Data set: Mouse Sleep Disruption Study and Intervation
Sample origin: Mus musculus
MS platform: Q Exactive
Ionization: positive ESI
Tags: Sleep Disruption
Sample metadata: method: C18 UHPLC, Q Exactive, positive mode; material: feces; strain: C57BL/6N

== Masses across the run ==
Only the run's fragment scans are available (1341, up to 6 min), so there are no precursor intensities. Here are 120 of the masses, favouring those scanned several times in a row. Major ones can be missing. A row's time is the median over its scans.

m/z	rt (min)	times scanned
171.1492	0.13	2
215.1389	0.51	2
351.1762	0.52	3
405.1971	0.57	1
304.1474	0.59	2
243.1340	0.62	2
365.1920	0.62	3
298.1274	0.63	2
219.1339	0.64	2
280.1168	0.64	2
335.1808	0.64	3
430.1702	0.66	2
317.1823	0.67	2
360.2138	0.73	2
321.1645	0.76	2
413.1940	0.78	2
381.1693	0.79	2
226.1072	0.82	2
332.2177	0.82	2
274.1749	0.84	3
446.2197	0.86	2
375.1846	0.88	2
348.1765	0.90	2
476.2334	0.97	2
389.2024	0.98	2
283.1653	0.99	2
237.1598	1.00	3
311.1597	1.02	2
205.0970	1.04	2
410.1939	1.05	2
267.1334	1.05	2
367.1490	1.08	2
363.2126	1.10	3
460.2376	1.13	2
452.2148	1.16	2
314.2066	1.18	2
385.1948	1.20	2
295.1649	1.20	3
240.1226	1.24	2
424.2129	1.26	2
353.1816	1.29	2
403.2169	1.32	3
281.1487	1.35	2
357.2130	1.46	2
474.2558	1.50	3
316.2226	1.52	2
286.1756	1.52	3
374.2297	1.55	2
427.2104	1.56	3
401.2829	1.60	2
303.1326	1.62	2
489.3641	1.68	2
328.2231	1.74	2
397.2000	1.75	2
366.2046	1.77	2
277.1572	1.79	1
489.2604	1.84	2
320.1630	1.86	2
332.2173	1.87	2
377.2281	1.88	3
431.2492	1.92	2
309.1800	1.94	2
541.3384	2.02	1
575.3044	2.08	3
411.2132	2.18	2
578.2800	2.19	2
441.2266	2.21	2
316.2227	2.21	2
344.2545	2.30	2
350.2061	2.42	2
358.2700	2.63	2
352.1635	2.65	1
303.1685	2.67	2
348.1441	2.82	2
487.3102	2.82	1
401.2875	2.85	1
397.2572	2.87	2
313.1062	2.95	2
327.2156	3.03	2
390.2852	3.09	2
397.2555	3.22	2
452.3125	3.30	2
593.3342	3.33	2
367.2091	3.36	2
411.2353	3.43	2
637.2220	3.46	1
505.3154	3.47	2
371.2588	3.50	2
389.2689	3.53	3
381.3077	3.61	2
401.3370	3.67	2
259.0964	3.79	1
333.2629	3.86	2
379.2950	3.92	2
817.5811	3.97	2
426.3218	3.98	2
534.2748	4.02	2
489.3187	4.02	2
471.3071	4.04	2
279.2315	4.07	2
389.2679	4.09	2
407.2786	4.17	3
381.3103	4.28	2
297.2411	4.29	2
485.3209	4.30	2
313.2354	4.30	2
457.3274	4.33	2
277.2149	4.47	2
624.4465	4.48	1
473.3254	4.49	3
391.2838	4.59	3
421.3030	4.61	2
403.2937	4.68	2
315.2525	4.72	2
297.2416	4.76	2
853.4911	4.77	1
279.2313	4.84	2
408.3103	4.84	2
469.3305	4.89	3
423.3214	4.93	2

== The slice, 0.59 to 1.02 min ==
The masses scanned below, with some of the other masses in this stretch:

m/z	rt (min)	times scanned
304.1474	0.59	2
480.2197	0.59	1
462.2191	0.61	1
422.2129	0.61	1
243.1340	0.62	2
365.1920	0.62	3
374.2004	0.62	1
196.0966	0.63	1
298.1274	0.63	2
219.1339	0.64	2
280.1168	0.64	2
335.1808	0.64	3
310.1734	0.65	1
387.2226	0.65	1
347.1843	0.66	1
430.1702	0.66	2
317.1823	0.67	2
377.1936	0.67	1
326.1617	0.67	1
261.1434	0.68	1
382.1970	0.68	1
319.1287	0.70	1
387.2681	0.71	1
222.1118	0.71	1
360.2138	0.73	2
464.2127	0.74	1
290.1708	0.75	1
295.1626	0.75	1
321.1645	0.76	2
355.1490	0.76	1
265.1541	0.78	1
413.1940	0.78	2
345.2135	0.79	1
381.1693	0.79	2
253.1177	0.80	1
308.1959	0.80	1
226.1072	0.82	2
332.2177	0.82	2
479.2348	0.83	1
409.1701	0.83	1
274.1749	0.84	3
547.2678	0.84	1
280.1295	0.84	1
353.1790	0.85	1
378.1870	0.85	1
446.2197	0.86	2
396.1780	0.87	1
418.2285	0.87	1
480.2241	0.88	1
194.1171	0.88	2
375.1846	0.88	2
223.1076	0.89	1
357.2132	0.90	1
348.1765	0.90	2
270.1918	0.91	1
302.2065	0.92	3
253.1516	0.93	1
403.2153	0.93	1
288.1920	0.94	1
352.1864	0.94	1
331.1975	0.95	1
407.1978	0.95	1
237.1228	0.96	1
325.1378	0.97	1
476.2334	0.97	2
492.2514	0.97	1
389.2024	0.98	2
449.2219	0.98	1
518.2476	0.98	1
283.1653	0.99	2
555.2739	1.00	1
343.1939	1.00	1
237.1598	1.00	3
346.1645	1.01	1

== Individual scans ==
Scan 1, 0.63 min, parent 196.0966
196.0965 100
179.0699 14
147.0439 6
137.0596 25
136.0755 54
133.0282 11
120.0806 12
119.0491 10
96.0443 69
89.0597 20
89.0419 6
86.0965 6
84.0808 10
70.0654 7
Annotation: Composition C10H14NO3+; not identified further. This scan alone may not settle the call.
Peak assignments:
- 196.0965 = C10H14NO3+ precursor
- 179.0699 = C10H11O3+
- 147.0439 = C9H7O2+
- 137.0596 = C8H9O2+
- 136.0755 = C8H10NO+
- 133.0282 = C8H5O2+
- 119.0491 = C8H7O+
- 96.0443 = C5H6NO+
- 89.0597 = C4H9O2+
- 84.0808 = C5H10N+
- 70.0654 = C4H8N+

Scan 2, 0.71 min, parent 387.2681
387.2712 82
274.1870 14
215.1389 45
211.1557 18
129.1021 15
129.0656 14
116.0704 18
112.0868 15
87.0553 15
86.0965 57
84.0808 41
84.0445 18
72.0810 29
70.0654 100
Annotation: [M+H]+ of C17H34N6O4; a weak lead is isoleucylvalylarginine, CCC(C)C(N)C(=O)NC(C(=O)NC(CCCN=C(N)N)C(=O)O)C(C)C or something close to it. Likely class: Polypeptides.
Peak assignments:
- 387.2712 = C17H35N6O4+ precursor
- 274.1870 = C11H24N5O3+
- 215.1389 = C10H19N2O3+
- 211.1557 = C10H19N4O+
- 129.0656 = C5H9N2O2+
- 116.0704 = C5H10NO2+
- 112.0868 = C5H10N3+
- 87.0553 = C3H7N2O+
- 86.0965 = C5H12N+
- 84.0808 = C5H10N+
- 84.0445 = C4H6NO+
- 72.0810 = C4H10N+
- 70.0654 = C4H8N+

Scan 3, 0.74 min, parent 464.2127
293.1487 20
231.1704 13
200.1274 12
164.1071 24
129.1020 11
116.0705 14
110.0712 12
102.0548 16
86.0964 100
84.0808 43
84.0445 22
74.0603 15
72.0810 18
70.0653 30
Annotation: Fragments with one fitting formula: 116.0705 C5H10NO2+, 102.0548 C4H8NO2+, 86.0964 C5H12N+, 84.0808 C5H10N+, 84.0445 C4H6NO+, 74.0603 C3H8NO+, 72.0810 C4H10N+, 70.0653 C4H8N+. Often a marker: 86.0964 (leucine or isoleucine immonium), 84.0808 (lysine or pipecolate immonium), 84.0445 (glutamate or glutamine fragment); isomers are possible. No confident formula. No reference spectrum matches.

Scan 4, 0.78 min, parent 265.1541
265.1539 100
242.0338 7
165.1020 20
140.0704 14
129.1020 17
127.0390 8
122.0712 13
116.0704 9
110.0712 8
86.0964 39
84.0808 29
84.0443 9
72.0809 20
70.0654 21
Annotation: Best ion formula, uncertain: C14H21N2O3+.
Peak assignments:
- 265.1539 = C14H21N2O3+ precursor
- 165.1020 = C9H13N2O+
- 140.0704 = C7H10NO2+
- 127.0390 = C6H7O3+
- 116.0704 = C5H10NO2+
- 86.0964 = C5H12N+
- 84.0808 = C5H10N+
- 84.0443 = C4H6NO+
- 72.0809 = C4H10N+
- 70.0654 = C4H8N+

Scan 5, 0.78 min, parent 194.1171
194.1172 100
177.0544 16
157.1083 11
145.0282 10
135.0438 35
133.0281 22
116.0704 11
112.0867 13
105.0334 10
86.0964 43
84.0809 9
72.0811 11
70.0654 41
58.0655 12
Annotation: Ion C11H16NO2+, likely [M+H]+ of C11H15NO2; structure open.
Peak assignments:
- 194.1172 = C11H16NO2+ precursor
- 135.0438 = C8H7O2+
- 116.0704 = C5H10NO2+
- 105.0334 = C7H5O+
- 86.0964 = C5H12N+
- 84.0809 = C5H10N+
- 72.0811 = C4H10N+
- 70.0654 = C4H8N+
- 58.0655 = C3H8N+

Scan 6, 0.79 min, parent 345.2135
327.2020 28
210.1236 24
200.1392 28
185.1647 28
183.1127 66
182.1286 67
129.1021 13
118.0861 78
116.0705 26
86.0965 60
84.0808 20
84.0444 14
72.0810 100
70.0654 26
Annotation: [M+H]+ of C15H28N4O5; a weak lead is Gln-Val-Val, CC(C)C(NC(=O)C(NC(=O)C(N)CCC(N)=O)C(C)C)C(=O)O or something close to it.
Possible structures for C15H28N4O5 [M+H]+ (probability):
- Gln-Val-Val, CC(C)C(NC(=O)C(NC(=O)C(N)CCC(N)=O)C(C)C)C(=O)O: 39%
- none of these: 61%
Peak assignments:
- 327.2020 = C15H27N4O4+
- 210.1236 = C10H16N3O2+
- 200.1392 = C9H18N3O2+
- 185.1647 = C10H21N2O+
- 183.1127 = C9H15N2O2+
- 182.1286 = C9H16N3O+
- 118.0861 = C5H12NO2+
- 116.0705 = C5H10NO2+
- 86.0965 = C5H12N+
- 84.0808 = C5H10N+
- 84.0444 = C4H6NO+
- 72.0810 = C4H10N+
- 70.0654 = C4H8N+

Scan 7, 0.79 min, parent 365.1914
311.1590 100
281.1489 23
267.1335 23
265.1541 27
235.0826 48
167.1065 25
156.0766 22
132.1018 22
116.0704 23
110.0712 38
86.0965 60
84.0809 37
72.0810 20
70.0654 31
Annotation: Ion C15H29N2O8+, likely [M+H]+ of C15H28N2O8; structure open. This scan alone may not settle the call.
Peak assignments:
- 311.1590 = C15H23N2O5+
- 281.1489 = C14H21N2O4+
- 267.1335 = C13H19N2O4+
- 265.1541 = C14H21N2O3+
- 235.0826 = C12H13NO4+•
- 167.1065 = C10H15O2+
- 132.1018 = C6H14NO2+
- 116.0704 = C5H10NO2+
- 86.0965 = C5H12N+
- 84.0809 = C5H10N+
- 72.0810 = C4H10N+
- 70.0654 = C4H8N+

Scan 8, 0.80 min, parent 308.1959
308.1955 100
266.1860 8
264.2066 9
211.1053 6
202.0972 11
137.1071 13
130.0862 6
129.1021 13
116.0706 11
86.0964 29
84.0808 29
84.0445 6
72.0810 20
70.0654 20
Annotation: Composition C16H26N3O3+; not identified further. This scan alone may not settle the call.
Peak assignments:
- 308.1955 = C16H26N3O3+ precursor
- 266.1860 = C14H24N3O2+
- 264.2066 = C15H26N3O+
- 137.1071 = C8H13N2+
- 116.0706 = C5H10NO2+
- 86.0964 = C5H12N+
- 84.0808 = C5H10N+
- 84.0445 = C4H6NO+
- 72.0810 = C4H10N+
- 70.0654 = C4H8N+

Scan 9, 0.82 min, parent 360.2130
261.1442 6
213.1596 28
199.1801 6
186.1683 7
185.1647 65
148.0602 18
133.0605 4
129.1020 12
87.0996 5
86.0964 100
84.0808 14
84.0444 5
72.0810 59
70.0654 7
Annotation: [M+H]+ of C16H29N3O6; a weak lead is Leu-Val-Glu, CC(C)CC(N)C(=O)NC(C(=O)NC(CCC(=O)O)C(=O)O)C(C)C or something close to it.
Possible structures for C16H29N3O6 [M+H]+ (probability):
- Leu-Val-Glu, CC(C)CC(N)C(=O)NC(C(=O)NC(CCC(=O)O)C(=O)O)C(C)C: 8%
- Val-Leu-Glu, CC(C)CC(NC(=O)C(N)C(C)C)C(=O)NC(CCC(=O)O)C(=O)O: 6%
- none of these: 86%
Peak assignments:
- 261.1442 = C11H21N2O5+
- 213.1596 = C11H21N2O2+
- 199.1801 = C11H23N2O+
- 185.1647 = C10H21N2O+
- 148.0602 = C5H10NO4+
- 133.0605 = C4H9N2O3+
- 86.0964 = C5H12N+
- 84.0808 = C5H10N+
- 84.0444 = C4H6NO+
- 72.0810 = C4H10N+
- 70.0654 = C4H8N+

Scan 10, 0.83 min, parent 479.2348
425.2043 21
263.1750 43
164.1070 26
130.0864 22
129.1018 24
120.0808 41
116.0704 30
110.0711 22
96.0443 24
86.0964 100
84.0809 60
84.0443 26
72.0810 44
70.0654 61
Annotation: Best ion formula, uncertain: C19H35N4O10+. This ion alone may not settle the call.
Peak assignments:
- 425.2043 = C19H29N4O7+
- 263.1750 = C15H23N2O2+
- 164.1070 = C10H14NO+
- 116.0704 = C5H10NO2+
- 110.0711 = C5H8N3+
- 96.0443 = C5H6NO+
- 86.0964 = C5H12N+
- 84.0809 = C5H10N+
- 84.0443 = C4H6NO+
- 72.0810 = C4H10N+
- 70.0654 = C4H8N+

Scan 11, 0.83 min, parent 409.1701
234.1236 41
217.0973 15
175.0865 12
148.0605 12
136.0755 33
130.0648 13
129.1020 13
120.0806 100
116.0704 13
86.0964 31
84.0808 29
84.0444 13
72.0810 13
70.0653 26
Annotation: Fragments with one fitting formula: 130.0648 C9H8N+, 116.0704 C5H10NO2+, 86.0964 C5H12N+, 84.0808 C5H10N+, 84.0444 C4H6NO+, 72.0810 C4H10N+, 70.0653 C4H8N+. Often a marker: 86.0964 (leucine or isoleucine immonium), 84.0808 (lysine or pipecolate immonium), 70.0653 (proline immonium); isomers are possible. No confident formula. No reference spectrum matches.

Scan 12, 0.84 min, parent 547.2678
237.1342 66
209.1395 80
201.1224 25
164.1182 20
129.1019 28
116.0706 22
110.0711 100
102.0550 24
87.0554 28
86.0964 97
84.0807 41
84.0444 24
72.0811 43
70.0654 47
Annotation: Fragments with one fitting formula: 116.0706 C5H10NO2+, 102.0550 C4H8NO2+, 87.0554 C3H7N2O+, 86.0964 C5H12N+, 84.0807 C5H10N+, 84.0444 C4H6NO+, 72.0811 C4H10N+, 70.0654 C4H8N+. Often a marker: 86.0964 (leucine or isoleucine immonium), 84.0807 (lysine or pipecolate immonium), 84.0444 (glutamate or glutamine fragment); isomers are possible. No confident formula. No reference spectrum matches.

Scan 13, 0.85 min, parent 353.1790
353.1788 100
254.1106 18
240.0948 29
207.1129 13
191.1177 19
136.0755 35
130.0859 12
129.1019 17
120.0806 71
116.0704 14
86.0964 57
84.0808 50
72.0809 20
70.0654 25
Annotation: [M+Na]+ of C14H26N4O5; a weak lead is Asn-Val-Val, CC(C)C(NC(=O)C(NC(=O)C(N)CC(N)=O)C(C)C)C(=O)O or something close to it. Likely class: Polypeptides. This ion alone may not settle the call.
Peak assignments:
- 353.1788 = C14H26N4NaO5+ precursor
- 254.1106 = C9H17N3NaO4+
- 240.0948 = C8H15N3NaO4+
- 207.1129 = C11H15N2O2+
- 191.1177 = C11H15N2O+
- 136.0755 = C8H10NO+
- 116.0704 = C5H10NO2+
- 86.0964 = C5H12N+
- 84.0808 = C5H10N+
- 72.0809 = C4H10N+
- 70.0654 = C4H8N+

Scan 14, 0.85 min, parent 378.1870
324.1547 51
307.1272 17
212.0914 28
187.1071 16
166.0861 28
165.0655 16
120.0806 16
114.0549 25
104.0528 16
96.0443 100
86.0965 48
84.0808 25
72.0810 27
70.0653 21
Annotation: Losses from the precursor: 3 H2O to 324.1547. Fragments with one fitting formula: 114.0549 C5H8NO2+, 86.0965 C5H12N+, 84.0808 C5H10N+, 72.0810 C4H10N+, 70.0653 C4H8N+. Often a marker: 86.0965 (leucine or isoleucine immonium), 84.0808 (lysine or pipecolate immonium), 70.0653 (proline immonium); isomers are possible. Ranked ion formulas (unconfirmed): C15H28N3O8+ 0.28. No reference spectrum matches.

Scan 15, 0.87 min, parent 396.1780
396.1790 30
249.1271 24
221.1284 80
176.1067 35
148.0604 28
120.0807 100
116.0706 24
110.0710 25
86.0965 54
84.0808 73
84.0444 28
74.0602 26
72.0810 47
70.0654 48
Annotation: Fragments with one fitting formula: 116.0706 C5H10NO2+, 110.0710 C5H8N3+, 86.0965 C5H12N+, 84.0808 C5H10N+, 84.0444 C4H6NO+, 74.0602 C3H8NO+, 72.0810 C4H10N+, 70.0654 C4H8N+. Often a marker: 110.0710 (histidine immonium), 86.0965 (leucine or isoleucine immonium), 84.0808 (lysine or pipecolate immonium); isomers are possible. Ranked ion formulas (unconfirmed): C15H30N3O7S+ 0.14; C18H26N3O7+ 0.10. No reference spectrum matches.

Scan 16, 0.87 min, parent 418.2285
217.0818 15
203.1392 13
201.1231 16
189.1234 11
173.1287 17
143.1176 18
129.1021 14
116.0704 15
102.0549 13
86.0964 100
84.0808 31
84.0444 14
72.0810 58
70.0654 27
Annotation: Ion C17H32N5O7+, likely [M+H]+ of C17H31N5O7; structure open. Likely class: Polypeptides. This scan alone may not settle the call.
Possible structures for C17H31N5O7 [M+H]+ (probability):
- CC(C)CC(NC(=O)C(N)C(C)O)C(=O)NC(CC(N)=O)C(=O)NC(C)C(=O)O (in silico): 8%
- CCC(C)C(NC(=O)C(N)C(C)O)C(=O)NC(CC(N)=O)C(=O)NC(C)C(=O)O (in silico): 3%
- none of these: 89%
Peak assignments:
- 217.0818 = C8H13N2O5+
- 203.1392 = C9H19N2O3+
- 201.1231 = C9H17N2O3+
- 189.1234 = C8H17N2O3+
- 173.1287 = C8H17N2O2+
- 143.1176 = C7H15N2O+
- 116.0704 = C5H10NO2+
- 102.0549 = C4H8NO2+
- 86.0964 = C5H12N+
- 84.0808 = C5H10N+
- 84.0444 = C4H6NO+
- 72.0810 = C4H10N+
- 70.0654 = C4H8N+

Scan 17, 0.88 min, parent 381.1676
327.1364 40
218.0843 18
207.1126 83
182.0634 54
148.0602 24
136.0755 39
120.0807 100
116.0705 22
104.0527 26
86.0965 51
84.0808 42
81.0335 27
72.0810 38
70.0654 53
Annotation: Losses from the precursor: 3 H2O to 327.1364. Fragments with one fitting formula: 116.0705 C5H10NO2+, 86.0965 C5H12N+, 84.0808 C5H10N+, 72.0810 C4H10N+, 70.0654 C4H8N+. Often a marker: 86.0965 (leucine or isoleucine immonium), 84.0808 (lysine or pipecolate immonium), 70.0654 (proline immonium); isomers are possible. Ranked ion formulas (unconfirmed): C15H29N2O7S+ 0.45. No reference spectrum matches.

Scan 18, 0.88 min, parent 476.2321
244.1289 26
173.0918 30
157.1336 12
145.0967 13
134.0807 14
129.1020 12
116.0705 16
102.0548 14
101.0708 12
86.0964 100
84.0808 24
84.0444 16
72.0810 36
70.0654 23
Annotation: Ion C19H34N5O9+, likely [M+H]+ of C19H33N5O9; structure open. This scan alone may not settle the call.
Peak assignments:
- 244.1289 = C10H18N3O4+
- 173.0918 = C7H13N2O3+
- 157.1336 = C8H17N2O+
- 145.0967 = C6H13N2O2+
- 134.0807 = C5H12NO3+
- 116.0705 = C5H10NO2+
- 102.0548 = C4H8NO2+
- 101.0708 = C4H9N2O+
- 86.0964 = C5H12N+
- 84.0808 = C5H10N+
- 84.0444 = C4H6NO+
- 72.0810 = C4H10N+
- 70.0654 = C4H8N+

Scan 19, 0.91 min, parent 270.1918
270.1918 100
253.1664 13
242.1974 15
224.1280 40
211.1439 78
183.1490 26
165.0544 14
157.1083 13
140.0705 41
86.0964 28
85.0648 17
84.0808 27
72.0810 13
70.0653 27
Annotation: [M+H]+ of C12H23N5O2; a weak lead is cyclo(L-Leu-Arg), CC(C)CC1NC(=O)C(CCCNC(=N)N)NC1=O or something close to it.
Possible structures for C12H23N5O2 [M+H]+ (probability):
- cyclo(L-Leu-Arg), CC(C)CC1NC(=O)C(CCCNC(=N)N)NC1=O: 45%
- CCC(C)C1NC(=O)C(CCCNC(=N)N)NC1=O (in silico): 4%
- none of these: 51%
Peak assignments:
- 270.1918 = C12H24N5O2+ precursor
- 253.1664 = C12H21N4O2+
- 242.1974 = C11H24N5O+
- 211.1439 = C11H19N2O2+
- 183.1490 = C10H19N2O+
- 157.1083 = C6H13N4O+
- 140.0705 = C7H10NO2+
- 86.0964 = C5H12N+
- 85.0648 = C5H9O+
- 84.0808 = C5H10N+
- 72.0810 = C4H10N+
- 70.0653 = C4H8N+

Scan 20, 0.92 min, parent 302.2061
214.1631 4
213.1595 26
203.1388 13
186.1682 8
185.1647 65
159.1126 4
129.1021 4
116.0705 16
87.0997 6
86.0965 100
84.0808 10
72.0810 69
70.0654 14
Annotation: [M+H]+ of C14H27N3O4; a weak lead is Ile-Val-Ala, CCC(C)C(N)C(=O)NC(C(=O)NC(C)C(=O)O)C(C)C or something close to it.
Possible structures for C14H27N3O4 [M+H]+ (probability):
- Ile-Val-Ala, CCC(C)C(N)C(=O)NC(C(=O)NC(C)C(=O)O)C(C)C: 24%
- Val-Ile-Ala, CCC(C)C(NC(=O)C(N)C(C)C)C(=O)NC(C)C(=O)O: 4%
- Leu-Val-Ala, CC(C)CC(N)C(=O)NC(C(=O)NC(C)C(=O)O)C(C)C: 3%
- none of these: 69%
Peak assignments:
- 213.1595 = C11H21N2O2+
- 203.1388 = C9H19N2O3+
- 185.1647 = C10H21N2O+
- 159.1126 = C7H15N2O2+
- 116.0705 = C5H10NO2+
- 86.0965 = C5H12N+
- 84.0808 = C5H10N+
- 72.0810 = C4H10N+
- 70.0654 = C4H8N+

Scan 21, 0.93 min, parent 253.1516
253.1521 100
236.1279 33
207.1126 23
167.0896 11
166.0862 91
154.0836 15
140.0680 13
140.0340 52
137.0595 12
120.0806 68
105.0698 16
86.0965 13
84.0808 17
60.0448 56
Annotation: Best ion formula, uncertain: C11H22N2NaO3+.
Peak assignments:
- 253.1521 = C11H22N2NaO3+ precursor
- 166.0862 = C9H12NO2+
- 154.0836 = C6H13NNaO2+
- 140.0680 = C5H11NNaO2+
- 137.0595 = C8H9O2+
- 105.0698 = C8H9+
- 86.0965 = C5H12N+
- 84.0808 = C5H10N+
- 60.0448 = C2H6NO+

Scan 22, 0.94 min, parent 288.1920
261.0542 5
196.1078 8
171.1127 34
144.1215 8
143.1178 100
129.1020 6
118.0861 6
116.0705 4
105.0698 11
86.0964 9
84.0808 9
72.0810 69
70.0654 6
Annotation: [M+H]+ of C13H25N3O4; a weak lead is Ala-Val-Val, CC(N)C(=O)NC(C(=O)NC(C(=O)O)C(C)C)C(C)C or something close to it.
Peak assignments:
- 171.1127 = C8H15N2O2+
- 143.1178 = C7H15N2O+
- 118.0861 = C5H12NO2+
- 116.0705 = C5H10NO2+
- 105.0698 = C8H9+
- 86.0964 = C5H12N+
- 84.0808 = C5H10N+
- 72.0810 = C4H10N+
- 70.0654 = C4H8N+

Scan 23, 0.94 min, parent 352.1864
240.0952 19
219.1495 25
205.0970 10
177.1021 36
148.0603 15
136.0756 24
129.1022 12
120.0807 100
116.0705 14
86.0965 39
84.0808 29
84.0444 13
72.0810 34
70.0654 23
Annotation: Ion C17H26N3O5+, likely [M+H]+ of C17H25N3O5; structure open.
Peak assignments:
- 219.1495 = C13H19N2O+
- 205.0970 = C11H13N2O2+
- 177.1021 = C10H13N2O+
- 148.0603 = C5H10NO4+
- 136.0756 = C8H10NO+
- 116.0705 = C5H10NO2+
- 86.0965 = C5H12N+
- 84.0808 = C5H10N+
- 84.0444 = C4H6NO+
- 72.0810 = C4H10N+
- 70.0654 = C4H8N+

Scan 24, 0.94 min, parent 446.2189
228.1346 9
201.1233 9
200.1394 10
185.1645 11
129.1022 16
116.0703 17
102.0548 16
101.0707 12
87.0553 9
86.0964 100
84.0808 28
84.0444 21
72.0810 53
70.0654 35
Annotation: Fragments with one fitting formula: 116.0703 C5H10NO2+, 102.0548 C4H8NO2+, 101.0707 C4H9N2O+, 87.0553 C3H7N2O+, 86.0964 C5H12N+, 84.0808 C5H10N+, 84.0444 C4H6NO+, 72.0810 C4H10N+, 70.0654 C4H8N+. Often a marker: 86.0964 (leucine or isoleucine immonium), 84.0808 (lysine or pipecolate immonium), 84.0444 (glutamate or glutamine fragment); isomers are possible. Ranked ion formulas (unconfirmed): C25H28N5O3+ 0.11. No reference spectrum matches.

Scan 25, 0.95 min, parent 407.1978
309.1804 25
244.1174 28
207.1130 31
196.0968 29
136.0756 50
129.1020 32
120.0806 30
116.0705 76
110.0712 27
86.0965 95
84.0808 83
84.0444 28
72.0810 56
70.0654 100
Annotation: Fragments with one fitting formula: 116.0705 C5H10NO2+, 86.0965 C5H12N+, 84.0808 C5H10N+, 84.0444 C4H6NO+, 72.0810 C4H10N+, 70.0654 C4H8N+. Often a marker: 86.0965 (leucine or isoleucine immonium), 84.0808 (lysine or pipecolate immonium), 84.0444 (glutamate or glutamine fragment); isomers are possible. No confident formula. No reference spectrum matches.

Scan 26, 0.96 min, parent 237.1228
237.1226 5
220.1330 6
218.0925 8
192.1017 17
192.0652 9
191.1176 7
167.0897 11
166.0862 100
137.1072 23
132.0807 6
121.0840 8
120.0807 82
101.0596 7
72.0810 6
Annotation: Tentative: Ala-phe (C12H16N2O3, [M+H]+), CC(N)C(=O)NC(Cc1ccccc1)C(=O)O, or a close isomer.
Peak assignments:
- 237.1226 = C12H17N2O3+ precursor
- 191.1176 = C11H15N2O+
- 166.0862 = C9H12NO2+

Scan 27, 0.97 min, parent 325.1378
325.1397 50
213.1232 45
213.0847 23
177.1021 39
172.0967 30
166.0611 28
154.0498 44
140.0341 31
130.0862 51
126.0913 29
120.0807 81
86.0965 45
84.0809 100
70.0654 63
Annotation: Fragments with one fitting formula: 140.0341 C6H6NO3+, 86.0965 C5H12N+, 84.0809 C5H10N+, 70.0654 C4H8N+. Often a marker: 86.0965 (leucine or isoleucine immonium), 84.0809 (lysine or pipecolate immonium), 70.0654 (proline immonium); isomers are possible. Ranked ion formulas (unconfirmed): C15H21N2O6+ 0.12. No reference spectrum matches.

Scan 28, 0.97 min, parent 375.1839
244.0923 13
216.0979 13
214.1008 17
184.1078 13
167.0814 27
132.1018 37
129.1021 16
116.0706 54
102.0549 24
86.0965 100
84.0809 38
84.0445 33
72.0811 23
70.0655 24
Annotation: Ion C15H27N4O7+, likely [M+H]+ of C15H26N4O7; structure open.
Peak assignments:
- 244.0923 = C9H14N3O5+
- 216.0979 = C8H14N3O4+
- 184.1078 = C8H14N3O2+
- 167.0814 = C8H11N2O2+
- 132.1018 = C6H14NO2+
- 116.0706 = C5H10NO2+
- 102.0549 = C4H8NO2+
- 86.0965 = C5H12N+
- 84.0809 = C5H10N+
- 84.0445 = C4H6NO+
- 72.0811 = C4H10N+
- 70.0655 = C4H8N+

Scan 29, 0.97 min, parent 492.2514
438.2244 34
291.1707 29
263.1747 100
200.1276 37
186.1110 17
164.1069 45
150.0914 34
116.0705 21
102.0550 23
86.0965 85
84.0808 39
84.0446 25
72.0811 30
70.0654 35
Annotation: Fragments with one fitting formula: 116.0705 C5H10NO2+, 102.0550 C4H8NO2+, 86.0965 C5H12N+, 84.0808 C5H10N+, 84.0446 C4H6NO+, 72.0811 C4H10N+, 70.0654 C4H8N+. Often a marker: 86.0965 (leucine or isoleucine immonium), 84.0808 (lysine or pipecolate immonium), 84.0446 (glutamate or glutamine fragment); isomers are possible. No confident formula. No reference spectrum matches.

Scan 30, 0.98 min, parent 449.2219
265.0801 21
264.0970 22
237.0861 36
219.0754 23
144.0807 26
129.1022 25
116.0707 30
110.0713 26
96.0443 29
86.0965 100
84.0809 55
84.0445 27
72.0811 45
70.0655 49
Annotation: Fragments with one fitting formula: 144.0807 C10H10N+, 116.0707 C5H10NO2+, 86.0965 C5H12N+, 84.0809 C5H10N+, 84.0445 C4H6NO+, 72.0811 C4H10N+, 70.0655 C4H8N+. Often a marker: 86.0965 (leucine or isoleucine immonium), 84.0809 (lysine or pipecolate immonium), 84.0445 (glutamate or glutamine fragment); isomers are possible. No confident formula. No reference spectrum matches.

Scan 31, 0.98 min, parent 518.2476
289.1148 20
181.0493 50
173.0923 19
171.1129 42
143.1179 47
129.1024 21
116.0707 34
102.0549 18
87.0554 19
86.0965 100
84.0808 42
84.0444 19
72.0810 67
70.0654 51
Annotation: Ion C21H36N5O10+, likely [M+H]+ of C21H35N5O10; structure open. This scan alone may not settle the call.
Peak assignments:
- 289.1148 = C10H17N4O6+
- 181.0493 = C9H9O4+
- 173.0923 = C7H13N2O3+
- 171.1129 = C8H15N2O2+
- 143.1179 = C7H15N2O+
- 116.0707 = C5H10NO2+
- 102.0549 = C4H8NO2+
- 87.0554 = C3H7N2O+
- 86.0965 = C5H12N+
- 84.0808 = C5H10N+
- 84.0444 = C4H6NO+
- 72.0810 = C4H10N+
- 70.0654 = C4H8N+

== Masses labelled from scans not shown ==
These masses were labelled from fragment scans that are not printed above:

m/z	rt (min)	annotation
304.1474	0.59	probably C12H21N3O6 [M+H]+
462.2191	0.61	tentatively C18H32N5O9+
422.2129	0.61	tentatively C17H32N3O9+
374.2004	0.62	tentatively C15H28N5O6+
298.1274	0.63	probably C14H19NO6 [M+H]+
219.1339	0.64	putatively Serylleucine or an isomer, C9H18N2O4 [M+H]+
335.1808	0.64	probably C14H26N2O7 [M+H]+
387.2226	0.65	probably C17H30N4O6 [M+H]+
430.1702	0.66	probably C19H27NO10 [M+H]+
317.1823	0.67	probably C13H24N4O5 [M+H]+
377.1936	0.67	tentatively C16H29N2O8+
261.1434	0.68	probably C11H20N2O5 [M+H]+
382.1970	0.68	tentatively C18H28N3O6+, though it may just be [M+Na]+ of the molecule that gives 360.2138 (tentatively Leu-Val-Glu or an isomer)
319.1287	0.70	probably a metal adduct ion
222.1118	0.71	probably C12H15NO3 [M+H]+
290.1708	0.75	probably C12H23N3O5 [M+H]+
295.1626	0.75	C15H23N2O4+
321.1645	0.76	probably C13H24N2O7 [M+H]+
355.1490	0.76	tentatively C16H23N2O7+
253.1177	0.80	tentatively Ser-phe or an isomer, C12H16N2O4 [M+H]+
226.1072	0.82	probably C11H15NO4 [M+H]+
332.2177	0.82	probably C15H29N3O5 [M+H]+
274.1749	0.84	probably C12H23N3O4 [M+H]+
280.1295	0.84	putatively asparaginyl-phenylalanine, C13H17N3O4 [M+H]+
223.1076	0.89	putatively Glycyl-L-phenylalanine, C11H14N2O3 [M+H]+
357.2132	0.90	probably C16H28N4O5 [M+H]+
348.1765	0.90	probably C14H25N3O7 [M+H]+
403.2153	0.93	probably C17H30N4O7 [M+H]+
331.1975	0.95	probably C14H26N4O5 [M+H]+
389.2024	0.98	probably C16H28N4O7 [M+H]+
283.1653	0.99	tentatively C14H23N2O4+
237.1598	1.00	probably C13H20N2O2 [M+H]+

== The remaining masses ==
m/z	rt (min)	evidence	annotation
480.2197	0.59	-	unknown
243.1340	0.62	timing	probably [M+H-H2O]+ of the molecule that gives 261.1434 (C11H20N2O5)
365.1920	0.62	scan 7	probably C15H28N2O8 [M+H]+
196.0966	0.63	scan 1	probably C10H14NO3+
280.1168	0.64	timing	probably [M+H-H2O]+ of the molecule that gives 298.1274 (C14H19NO6)
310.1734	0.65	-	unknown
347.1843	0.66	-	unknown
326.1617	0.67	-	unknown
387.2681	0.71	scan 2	tentatively isoleucylvalylarginine or an isomer, C17H34N6O4 [M+H]+
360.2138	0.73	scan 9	tentatively Leu-Val-Glu or an isomer, C16H29N3O6 [M+H]+
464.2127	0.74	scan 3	unknown
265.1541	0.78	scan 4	tentatively C14H21N2O3+
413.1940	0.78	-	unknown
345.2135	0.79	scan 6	tentatively Gln-Val-Val or an isomer, C15H28N4O5 [M+H]+
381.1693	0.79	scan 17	unknown
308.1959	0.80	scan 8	probably C16H26N3O3+
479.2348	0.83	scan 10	tentatively C19H35N4O10+
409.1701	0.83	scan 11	unknown
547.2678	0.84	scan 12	unknown
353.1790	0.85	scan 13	tentatively Asn-Val-Val or an isomer, C14H26N4O5 [M+Na]+
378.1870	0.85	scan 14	unknown
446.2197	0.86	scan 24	unknown
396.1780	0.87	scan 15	unknown
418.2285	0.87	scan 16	probably C17H31N5O7 [M+H]+
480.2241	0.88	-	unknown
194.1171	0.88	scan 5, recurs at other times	probably C11H15NO2 [M+H]+ (perhaps background, or a peak's tail)
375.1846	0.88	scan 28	probably C15H26N4O7 [M+H]+
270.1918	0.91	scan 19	tentatively cyclo(L-Leu-Arg) or an isomer, C12H23N5O2 [M+H]+
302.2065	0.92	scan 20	tentatively Ile-Val-Ala or an isomer, C14H27N3O4 [M+H]+
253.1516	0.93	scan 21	tentatively C11H22N2NaO3+
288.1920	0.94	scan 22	tentatively Ala-Val-Val or an isomer, C13H25N3O4 [M+H]+
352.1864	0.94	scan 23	probably C17H25N3O5 [M+H]+
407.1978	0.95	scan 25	unknown
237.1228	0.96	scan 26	tentatively Ala-phe or an isomer, C12H16N2O3 [M+H]+
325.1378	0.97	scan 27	unknown
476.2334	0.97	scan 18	probably C19H33N5O9 [M+H]+
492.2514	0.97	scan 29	unknown
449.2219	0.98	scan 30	unknown
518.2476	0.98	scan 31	probably C21H35N5O10 [M+H]+
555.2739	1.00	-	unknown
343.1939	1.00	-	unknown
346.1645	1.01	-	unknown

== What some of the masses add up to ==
- At 0.63 min, 2 masses probably come from one molecule, C14H19NO6: 298.1274 [M+H]+ and 280.1168 [M+H-H2O]+.
- At 0.68 min, 2 masses probably come from one molecule, C11H20N2O5: 261.1434 [M+H]+ and 243.1340 [M+H-H2O]+.